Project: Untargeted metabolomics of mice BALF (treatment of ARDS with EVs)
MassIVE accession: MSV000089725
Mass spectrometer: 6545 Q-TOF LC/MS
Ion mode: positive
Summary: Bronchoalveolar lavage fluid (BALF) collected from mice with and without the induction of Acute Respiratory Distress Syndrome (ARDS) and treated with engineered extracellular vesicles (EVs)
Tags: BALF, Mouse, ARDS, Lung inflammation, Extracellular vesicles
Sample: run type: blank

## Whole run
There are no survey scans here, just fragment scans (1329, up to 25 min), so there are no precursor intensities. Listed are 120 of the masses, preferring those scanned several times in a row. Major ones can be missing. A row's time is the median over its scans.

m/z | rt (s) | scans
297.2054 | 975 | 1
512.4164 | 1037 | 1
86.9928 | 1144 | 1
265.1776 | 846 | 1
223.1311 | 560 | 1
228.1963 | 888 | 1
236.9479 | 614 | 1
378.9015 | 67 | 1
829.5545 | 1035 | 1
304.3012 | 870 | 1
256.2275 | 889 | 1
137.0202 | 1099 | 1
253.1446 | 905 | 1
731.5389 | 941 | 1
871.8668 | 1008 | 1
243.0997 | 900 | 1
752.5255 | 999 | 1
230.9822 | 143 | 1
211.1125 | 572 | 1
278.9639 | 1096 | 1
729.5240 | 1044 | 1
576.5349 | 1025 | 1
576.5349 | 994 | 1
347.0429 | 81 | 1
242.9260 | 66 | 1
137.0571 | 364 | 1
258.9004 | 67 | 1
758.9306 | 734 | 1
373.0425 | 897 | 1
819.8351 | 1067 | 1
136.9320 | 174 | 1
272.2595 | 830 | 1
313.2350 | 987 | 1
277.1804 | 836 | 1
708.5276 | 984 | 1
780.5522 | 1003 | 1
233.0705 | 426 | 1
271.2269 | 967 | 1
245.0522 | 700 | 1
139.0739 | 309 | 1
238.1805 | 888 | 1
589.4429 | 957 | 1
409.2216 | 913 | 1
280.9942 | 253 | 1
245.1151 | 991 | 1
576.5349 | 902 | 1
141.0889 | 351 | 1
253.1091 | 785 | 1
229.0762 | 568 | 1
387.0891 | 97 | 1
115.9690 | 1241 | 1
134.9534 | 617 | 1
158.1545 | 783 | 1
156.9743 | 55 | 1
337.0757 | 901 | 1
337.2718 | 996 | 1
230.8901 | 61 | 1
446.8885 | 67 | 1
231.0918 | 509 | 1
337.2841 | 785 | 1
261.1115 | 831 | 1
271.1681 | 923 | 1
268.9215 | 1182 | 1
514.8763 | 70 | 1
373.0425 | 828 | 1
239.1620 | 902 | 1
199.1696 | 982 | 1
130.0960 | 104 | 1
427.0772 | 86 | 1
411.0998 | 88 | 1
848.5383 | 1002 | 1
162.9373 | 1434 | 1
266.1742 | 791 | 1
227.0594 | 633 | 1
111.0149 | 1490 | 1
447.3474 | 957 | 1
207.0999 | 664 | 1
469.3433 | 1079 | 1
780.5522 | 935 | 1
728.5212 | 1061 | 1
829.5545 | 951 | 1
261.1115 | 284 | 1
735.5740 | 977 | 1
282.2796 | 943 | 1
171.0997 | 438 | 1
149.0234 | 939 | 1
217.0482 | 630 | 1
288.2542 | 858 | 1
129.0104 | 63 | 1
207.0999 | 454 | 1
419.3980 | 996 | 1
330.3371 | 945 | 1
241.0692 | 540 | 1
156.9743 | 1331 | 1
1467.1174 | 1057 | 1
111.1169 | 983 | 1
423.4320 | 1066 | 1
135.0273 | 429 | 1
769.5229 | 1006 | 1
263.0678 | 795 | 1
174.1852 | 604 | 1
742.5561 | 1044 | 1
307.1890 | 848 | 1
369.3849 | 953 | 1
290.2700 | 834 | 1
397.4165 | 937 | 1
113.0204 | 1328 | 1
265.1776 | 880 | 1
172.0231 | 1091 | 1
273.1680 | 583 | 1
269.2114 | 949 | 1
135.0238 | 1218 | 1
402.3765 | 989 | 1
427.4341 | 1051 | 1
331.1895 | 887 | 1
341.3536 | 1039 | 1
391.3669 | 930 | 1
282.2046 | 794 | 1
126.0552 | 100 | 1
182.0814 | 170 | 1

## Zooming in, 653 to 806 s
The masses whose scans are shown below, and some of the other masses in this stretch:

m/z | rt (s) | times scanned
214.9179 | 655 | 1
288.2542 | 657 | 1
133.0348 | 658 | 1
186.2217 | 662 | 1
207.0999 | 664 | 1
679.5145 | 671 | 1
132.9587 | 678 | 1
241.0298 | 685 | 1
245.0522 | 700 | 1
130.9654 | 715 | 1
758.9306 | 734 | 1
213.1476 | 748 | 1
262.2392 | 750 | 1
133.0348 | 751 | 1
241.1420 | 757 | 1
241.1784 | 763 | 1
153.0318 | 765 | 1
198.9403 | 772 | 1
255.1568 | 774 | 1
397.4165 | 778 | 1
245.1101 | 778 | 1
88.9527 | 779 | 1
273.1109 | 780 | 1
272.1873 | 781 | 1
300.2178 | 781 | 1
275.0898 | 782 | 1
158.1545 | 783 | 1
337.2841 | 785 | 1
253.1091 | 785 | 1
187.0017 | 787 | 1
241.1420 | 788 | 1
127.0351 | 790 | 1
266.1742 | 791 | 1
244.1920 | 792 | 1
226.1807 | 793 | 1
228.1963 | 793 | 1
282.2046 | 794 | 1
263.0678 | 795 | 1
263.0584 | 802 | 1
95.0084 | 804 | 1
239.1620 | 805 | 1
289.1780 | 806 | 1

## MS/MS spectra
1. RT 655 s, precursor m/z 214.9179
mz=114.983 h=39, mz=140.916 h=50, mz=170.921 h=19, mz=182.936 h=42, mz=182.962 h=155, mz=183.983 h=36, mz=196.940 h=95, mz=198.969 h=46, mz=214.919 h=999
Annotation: Reads as inorganic or metal-containing ion. A better scan would help confirm this. Confidence 0.68.

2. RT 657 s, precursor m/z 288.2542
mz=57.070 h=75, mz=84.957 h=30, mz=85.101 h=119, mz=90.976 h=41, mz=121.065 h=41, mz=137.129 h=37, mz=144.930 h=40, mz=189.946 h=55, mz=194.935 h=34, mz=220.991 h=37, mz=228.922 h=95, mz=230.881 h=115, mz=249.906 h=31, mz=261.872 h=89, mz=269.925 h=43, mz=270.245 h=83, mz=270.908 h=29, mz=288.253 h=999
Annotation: Ion C16H34NO3+, likely [M+H]+ of C16H33NO3; structure open.

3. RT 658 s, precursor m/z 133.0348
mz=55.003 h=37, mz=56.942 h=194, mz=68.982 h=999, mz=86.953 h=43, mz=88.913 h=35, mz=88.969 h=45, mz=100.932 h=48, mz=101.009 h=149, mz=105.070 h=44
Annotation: Reads as magnesium adduct ion (MgC3H9O4+). Confidence 0.74.

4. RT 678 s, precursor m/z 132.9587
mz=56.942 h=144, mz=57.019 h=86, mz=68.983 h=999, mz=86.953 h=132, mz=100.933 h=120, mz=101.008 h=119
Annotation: Reads as inorganic or metal-containing ion. Confidence 0.80.

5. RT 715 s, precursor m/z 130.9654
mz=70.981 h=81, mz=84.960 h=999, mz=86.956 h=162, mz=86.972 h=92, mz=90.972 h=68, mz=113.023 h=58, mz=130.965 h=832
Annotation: Reads as inorganic or metal-containing ion. A better scan would help confirm this. Confidence 0.65.

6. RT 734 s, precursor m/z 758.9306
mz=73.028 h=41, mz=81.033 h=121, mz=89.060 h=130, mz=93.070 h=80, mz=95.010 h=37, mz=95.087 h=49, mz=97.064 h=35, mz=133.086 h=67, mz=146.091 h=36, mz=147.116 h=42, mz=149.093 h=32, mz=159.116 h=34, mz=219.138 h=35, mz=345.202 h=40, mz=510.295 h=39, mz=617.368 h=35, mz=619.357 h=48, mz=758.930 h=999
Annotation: No confident formula. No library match.

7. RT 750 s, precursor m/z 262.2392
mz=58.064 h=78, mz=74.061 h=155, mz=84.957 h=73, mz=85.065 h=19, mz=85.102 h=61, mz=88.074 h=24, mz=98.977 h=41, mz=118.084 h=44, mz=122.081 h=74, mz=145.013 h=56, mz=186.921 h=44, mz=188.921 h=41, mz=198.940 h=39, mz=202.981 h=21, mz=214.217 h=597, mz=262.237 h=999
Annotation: Formula candidates: C14H32NO3+, score 0.60. Assuming C14H32NO3+: assigned ions: 214.217 C13H28NO+, 122.081 C4H12NO3+, 85.102 C6H13+, 74.061 C3H8NO+, 58.064 C3H8N+. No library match.

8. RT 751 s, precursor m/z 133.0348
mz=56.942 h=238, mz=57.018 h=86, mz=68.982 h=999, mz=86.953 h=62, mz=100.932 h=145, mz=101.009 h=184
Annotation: Reads as magnesium adduct ion (MgC3H9O4+). Confidence 0.74.

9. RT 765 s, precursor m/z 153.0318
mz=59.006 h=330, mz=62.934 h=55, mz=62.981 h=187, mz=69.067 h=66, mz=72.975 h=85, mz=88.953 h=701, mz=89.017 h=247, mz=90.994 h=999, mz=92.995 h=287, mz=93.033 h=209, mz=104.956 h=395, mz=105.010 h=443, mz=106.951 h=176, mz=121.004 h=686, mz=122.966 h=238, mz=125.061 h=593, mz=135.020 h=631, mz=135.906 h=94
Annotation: Best ion formula, uncertain: C4H10O4P+. Much of the strong signal is not assigned to this ion.

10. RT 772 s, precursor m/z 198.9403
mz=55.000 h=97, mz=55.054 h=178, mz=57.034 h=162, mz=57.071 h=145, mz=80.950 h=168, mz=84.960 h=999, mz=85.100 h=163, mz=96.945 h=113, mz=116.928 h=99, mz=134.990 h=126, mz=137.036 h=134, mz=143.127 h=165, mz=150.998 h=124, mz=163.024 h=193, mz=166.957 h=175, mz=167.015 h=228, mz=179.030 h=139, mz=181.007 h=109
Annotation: No confident formula. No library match.

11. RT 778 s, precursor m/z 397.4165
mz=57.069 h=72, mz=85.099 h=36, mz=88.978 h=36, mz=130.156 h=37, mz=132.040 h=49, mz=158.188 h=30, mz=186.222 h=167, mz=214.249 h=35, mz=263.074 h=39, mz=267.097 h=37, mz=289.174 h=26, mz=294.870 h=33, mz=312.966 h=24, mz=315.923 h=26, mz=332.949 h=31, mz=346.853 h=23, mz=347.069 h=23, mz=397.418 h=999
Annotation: Best ion formula, uncertain: C25H53N2O+.

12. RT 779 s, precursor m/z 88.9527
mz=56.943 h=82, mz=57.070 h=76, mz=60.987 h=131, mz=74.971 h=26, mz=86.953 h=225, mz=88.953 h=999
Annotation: Reads as inorganic or metal-containing ion. Confidence 0.80.

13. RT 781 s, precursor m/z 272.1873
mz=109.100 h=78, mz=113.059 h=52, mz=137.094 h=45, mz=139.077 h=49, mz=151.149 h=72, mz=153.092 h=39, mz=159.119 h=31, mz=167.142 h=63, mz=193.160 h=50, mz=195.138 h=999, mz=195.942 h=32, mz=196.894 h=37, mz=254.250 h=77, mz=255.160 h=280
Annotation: Ion C14H26NO4+, likely [M+NH4]+ of C14H22O4; structure open. Confidence 0.95.
Peak assignments: 109.100 C8H13+; 113.059 C6H9O2+; 139.077 C8H11O2+; 151.149 C11H19+; 193.160 C13H21O+ (loss of CH5NO3); 195.138 C12H19O2+ (loss of C2H7NO2); 255.160 C14H23O4+ (loss of NH3)
Ranked candidates for C14H22O4 [M+NH4]+: CCC1(C(C)C)OC(=O)C(=C(C)OC(C)=O)C1C 0.16; CC(C)(C)CC(C)(C)C1=CC(=O)OC1CC(=O)O 0.06; CCC1(CC)OC(=O)C(=C(C)OC(C)=O)C1(C)C 0.05; not listed 0.73

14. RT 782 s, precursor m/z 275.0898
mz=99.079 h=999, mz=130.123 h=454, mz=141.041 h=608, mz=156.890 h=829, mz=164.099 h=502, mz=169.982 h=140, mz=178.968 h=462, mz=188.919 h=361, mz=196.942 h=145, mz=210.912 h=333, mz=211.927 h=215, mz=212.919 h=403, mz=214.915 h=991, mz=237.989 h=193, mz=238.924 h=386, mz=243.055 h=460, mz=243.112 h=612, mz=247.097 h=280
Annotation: Best ion formula, uncertain: C13H16NaO5+. This ion alone may not settle the call. Much of the strong signal is not assigned to this ion.

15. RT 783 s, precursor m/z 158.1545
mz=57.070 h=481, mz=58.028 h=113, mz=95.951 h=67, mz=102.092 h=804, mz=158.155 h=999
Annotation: Ion C9H20NO+, likely [M+H]+ of C9H19NO; structure open. Confidence 0.94.
Peak assignments: 57.070 C4H9+; 58.028 C2H4NO+; 102.092 C5H12NO+ (loss of C4H8); 158.155 precursor
Ranked candidates for C9H19NO [M+H]+: N,N-dibutylformamide, CCCCN(C=O)CCCC 0.43; N-tert-butyl-2,2-dimethylpropanamide, CC(C)(C)NC(=O)C(C)(C)C 0.12; not listed 0.45

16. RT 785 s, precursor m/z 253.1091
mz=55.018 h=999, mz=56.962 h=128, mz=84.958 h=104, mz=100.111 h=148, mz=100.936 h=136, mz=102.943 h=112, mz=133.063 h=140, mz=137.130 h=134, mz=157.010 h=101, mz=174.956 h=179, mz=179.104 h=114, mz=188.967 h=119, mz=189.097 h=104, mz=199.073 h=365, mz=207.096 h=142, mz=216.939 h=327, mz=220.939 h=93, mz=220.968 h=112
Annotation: Best ion formula, uncertain: C13H17O5+. A better scan would help confirm this. Much of the strong signal is not assigned to this ion.

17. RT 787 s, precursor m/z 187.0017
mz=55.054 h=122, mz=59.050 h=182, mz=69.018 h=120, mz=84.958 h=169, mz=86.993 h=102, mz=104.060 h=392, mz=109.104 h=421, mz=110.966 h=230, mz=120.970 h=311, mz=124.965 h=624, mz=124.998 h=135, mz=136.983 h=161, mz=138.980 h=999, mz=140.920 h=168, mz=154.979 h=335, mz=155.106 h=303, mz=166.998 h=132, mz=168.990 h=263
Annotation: Mass differences fit H2O to 168.990. No confident formula. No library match.

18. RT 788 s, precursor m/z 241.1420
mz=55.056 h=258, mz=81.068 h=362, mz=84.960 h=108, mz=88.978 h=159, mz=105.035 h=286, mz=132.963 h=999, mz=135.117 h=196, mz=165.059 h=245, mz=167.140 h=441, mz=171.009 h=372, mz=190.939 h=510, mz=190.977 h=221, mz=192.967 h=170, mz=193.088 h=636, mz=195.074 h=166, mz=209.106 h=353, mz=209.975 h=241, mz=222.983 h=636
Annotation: Mass differences fit C2H2O3 to 167.140. No confident formula. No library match.

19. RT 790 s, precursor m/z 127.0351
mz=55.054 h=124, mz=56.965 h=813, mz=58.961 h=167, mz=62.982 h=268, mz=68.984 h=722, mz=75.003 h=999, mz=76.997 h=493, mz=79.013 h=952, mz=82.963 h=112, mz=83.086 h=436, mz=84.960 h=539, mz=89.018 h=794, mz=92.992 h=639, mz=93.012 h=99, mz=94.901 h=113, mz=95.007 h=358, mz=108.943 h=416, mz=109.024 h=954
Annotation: Mass differences fit H2O to 109.024. No confident formula. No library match.

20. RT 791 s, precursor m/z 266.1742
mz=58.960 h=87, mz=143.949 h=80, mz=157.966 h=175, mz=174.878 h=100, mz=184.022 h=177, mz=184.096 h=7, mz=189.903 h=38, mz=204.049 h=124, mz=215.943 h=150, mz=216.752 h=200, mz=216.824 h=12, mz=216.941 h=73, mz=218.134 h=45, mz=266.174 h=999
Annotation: The ion is C13H25NNaO3+. This ion alone may not settle the call.

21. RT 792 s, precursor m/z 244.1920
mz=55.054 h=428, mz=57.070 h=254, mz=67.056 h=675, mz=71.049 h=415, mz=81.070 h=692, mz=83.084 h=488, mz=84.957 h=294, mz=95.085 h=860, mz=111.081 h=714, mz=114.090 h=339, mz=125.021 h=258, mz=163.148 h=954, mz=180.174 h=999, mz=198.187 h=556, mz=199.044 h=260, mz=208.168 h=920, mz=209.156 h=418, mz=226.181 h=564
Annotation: Ion C13H26NO3+, likely [M+H]+ of C13H25NO3; structure open. Confidence 0.99.
Peak assignments: 55.054 C4H7+; 57.070 C4H9+; 71.049 C4H7O+; 81.070 C6H9+; 95.085 C7H11+; 111.081 C7H11O+; 114.090 C6H12NO+; 163.148 C12H19+; 180.174 C12H22N+ (loss of CH2O2 + H2O); 226.181 C13H24NO2+ (loss of H2O)
Ranked candidates for C13H25NO3 [M+H]+: 13-amino-13-oxotridecanoic acid, NC(=O)CCCCCCCCCCCC(=O)O (in silico) 0.13; 13-amino-8-oxotridecanoic acid, NCCCCCC(=O)CCCCCCC(=O)O 0.03; not listed 0.84

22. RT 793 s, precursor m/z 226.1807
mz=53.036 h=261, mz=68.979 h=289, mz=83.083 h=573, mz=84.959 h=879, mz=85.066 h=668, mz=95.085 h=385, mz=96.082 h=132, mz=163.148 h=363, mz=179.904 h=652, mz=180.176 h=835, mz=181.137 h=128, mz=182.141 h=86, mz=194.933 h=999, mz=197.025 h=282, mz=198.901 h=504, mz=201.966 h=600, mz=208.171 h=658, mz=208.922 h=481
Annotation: Comes out with scan 21, and the two masses fit one molecule, C13H25NO3, as [M+H]+ there and [M+H-H2O]+ here. That would make the ion C13H24NO2+.

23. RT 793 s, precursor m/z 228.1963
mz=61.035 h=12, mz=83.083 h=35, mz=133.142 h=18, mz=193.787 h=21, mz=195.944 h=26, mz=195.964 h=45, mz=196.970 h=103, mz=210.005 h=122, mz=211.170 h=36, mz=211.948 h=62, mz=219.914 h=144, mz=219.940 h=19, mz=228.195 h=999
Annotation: Best ion formula, uncertain: C13H26NO2+.

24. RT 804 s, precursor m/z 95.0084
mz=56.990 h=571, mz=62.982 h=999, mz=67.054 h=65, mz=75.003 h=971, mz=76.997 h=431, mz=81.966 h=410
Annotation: Mass differences fit H2O to 76.997, HF to 75.003, CH4O to 62.982. No confident formula. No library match.

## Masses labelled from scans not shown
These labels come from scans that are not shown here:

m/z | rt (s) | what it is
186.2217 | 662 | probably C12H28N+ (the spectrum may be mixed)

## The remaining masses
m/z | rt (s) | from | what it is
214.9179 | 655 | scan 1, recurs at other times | probably an inorganic or metal-containing ion (perhaps background, or a peak's tail)
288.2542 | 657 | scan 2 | probably C16H33NO3 [M+H]+
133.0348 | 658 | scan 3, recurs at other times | probably a magnesium adduct ion (perhaps background, or a peak's tail)
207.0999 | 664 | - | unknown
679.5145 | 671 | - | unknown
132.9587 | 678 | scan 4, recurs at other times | probably an inorganic or metal-containing ion (perhaps background, or a peak's tail)
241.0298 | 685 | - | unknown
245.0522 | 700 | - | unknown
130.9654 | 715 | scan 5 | probably an inorganic or metal-containing ion
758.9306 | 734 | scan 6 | unknown
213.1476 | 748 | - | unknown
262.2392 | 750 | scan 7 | unknown
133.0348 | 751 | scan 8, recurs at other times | probably a magnesium adduct ion (perhaps background, or a peak's tail)
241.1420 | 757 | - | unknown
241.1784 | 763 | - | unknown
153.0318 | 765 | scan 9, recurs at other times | tentatively C4H10O4P+ (the spectrum may be mixed) (perhaps background, or a peak's tail)
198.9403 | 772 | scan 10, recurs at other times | unknown (perhaps background, or a peak's tail)
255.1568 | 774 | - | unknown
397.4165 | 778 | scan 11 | tentatively C25H53N2O+
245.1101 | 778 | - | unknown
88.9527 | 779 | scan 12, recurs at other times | probably an inorganic or metal-containing ion (perhaps background, or a peak's tail)
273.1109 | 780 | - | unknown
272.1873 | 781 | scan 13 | probably C14H22O4 [M+NH4]+
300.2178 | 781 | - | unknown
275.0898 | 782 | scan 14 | tentatively C13H16NaO5+ (the spectrum may be mixed)
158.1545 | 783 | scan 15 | probably C9H19NO [M+H]+
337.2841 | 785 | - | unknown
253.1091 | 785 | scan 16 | tentatively C13H17O5+ (the spectrum may be mixed)
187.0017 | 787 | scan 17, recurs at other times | unknown (perhaps background, or a peak's tail)
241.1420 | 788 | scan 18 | unknown
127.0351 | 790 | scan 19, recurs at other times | unknown (perhaps background, or a peak's tail)
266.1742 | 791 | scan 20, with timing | probably [M+Na]+ of the molecule that gives 244.1920 (C13H25NO3)
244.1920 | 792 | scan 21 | probably C13H25NO3 [M+H]+
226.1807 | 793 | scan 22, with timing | probably [M+H-H2O]+ of the molecule that gives 244.1920 (C13H25NO3)
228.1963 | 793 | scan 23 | tentatively C13H26NO2+
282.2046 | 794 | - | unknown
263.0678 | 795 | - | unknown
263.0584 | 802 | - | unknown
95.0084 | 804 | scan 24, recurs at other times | unknown (perhaps background, or a peak's tail)
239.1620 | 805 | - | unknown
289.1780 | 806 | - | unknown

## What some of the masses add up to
- At 792 s, 3 masses probably come from one molecule, C13H25NO3: 244.1920 [M+H]+, 266.1742 [M+Na]+ and 226.1807 [M+H-H2O]+.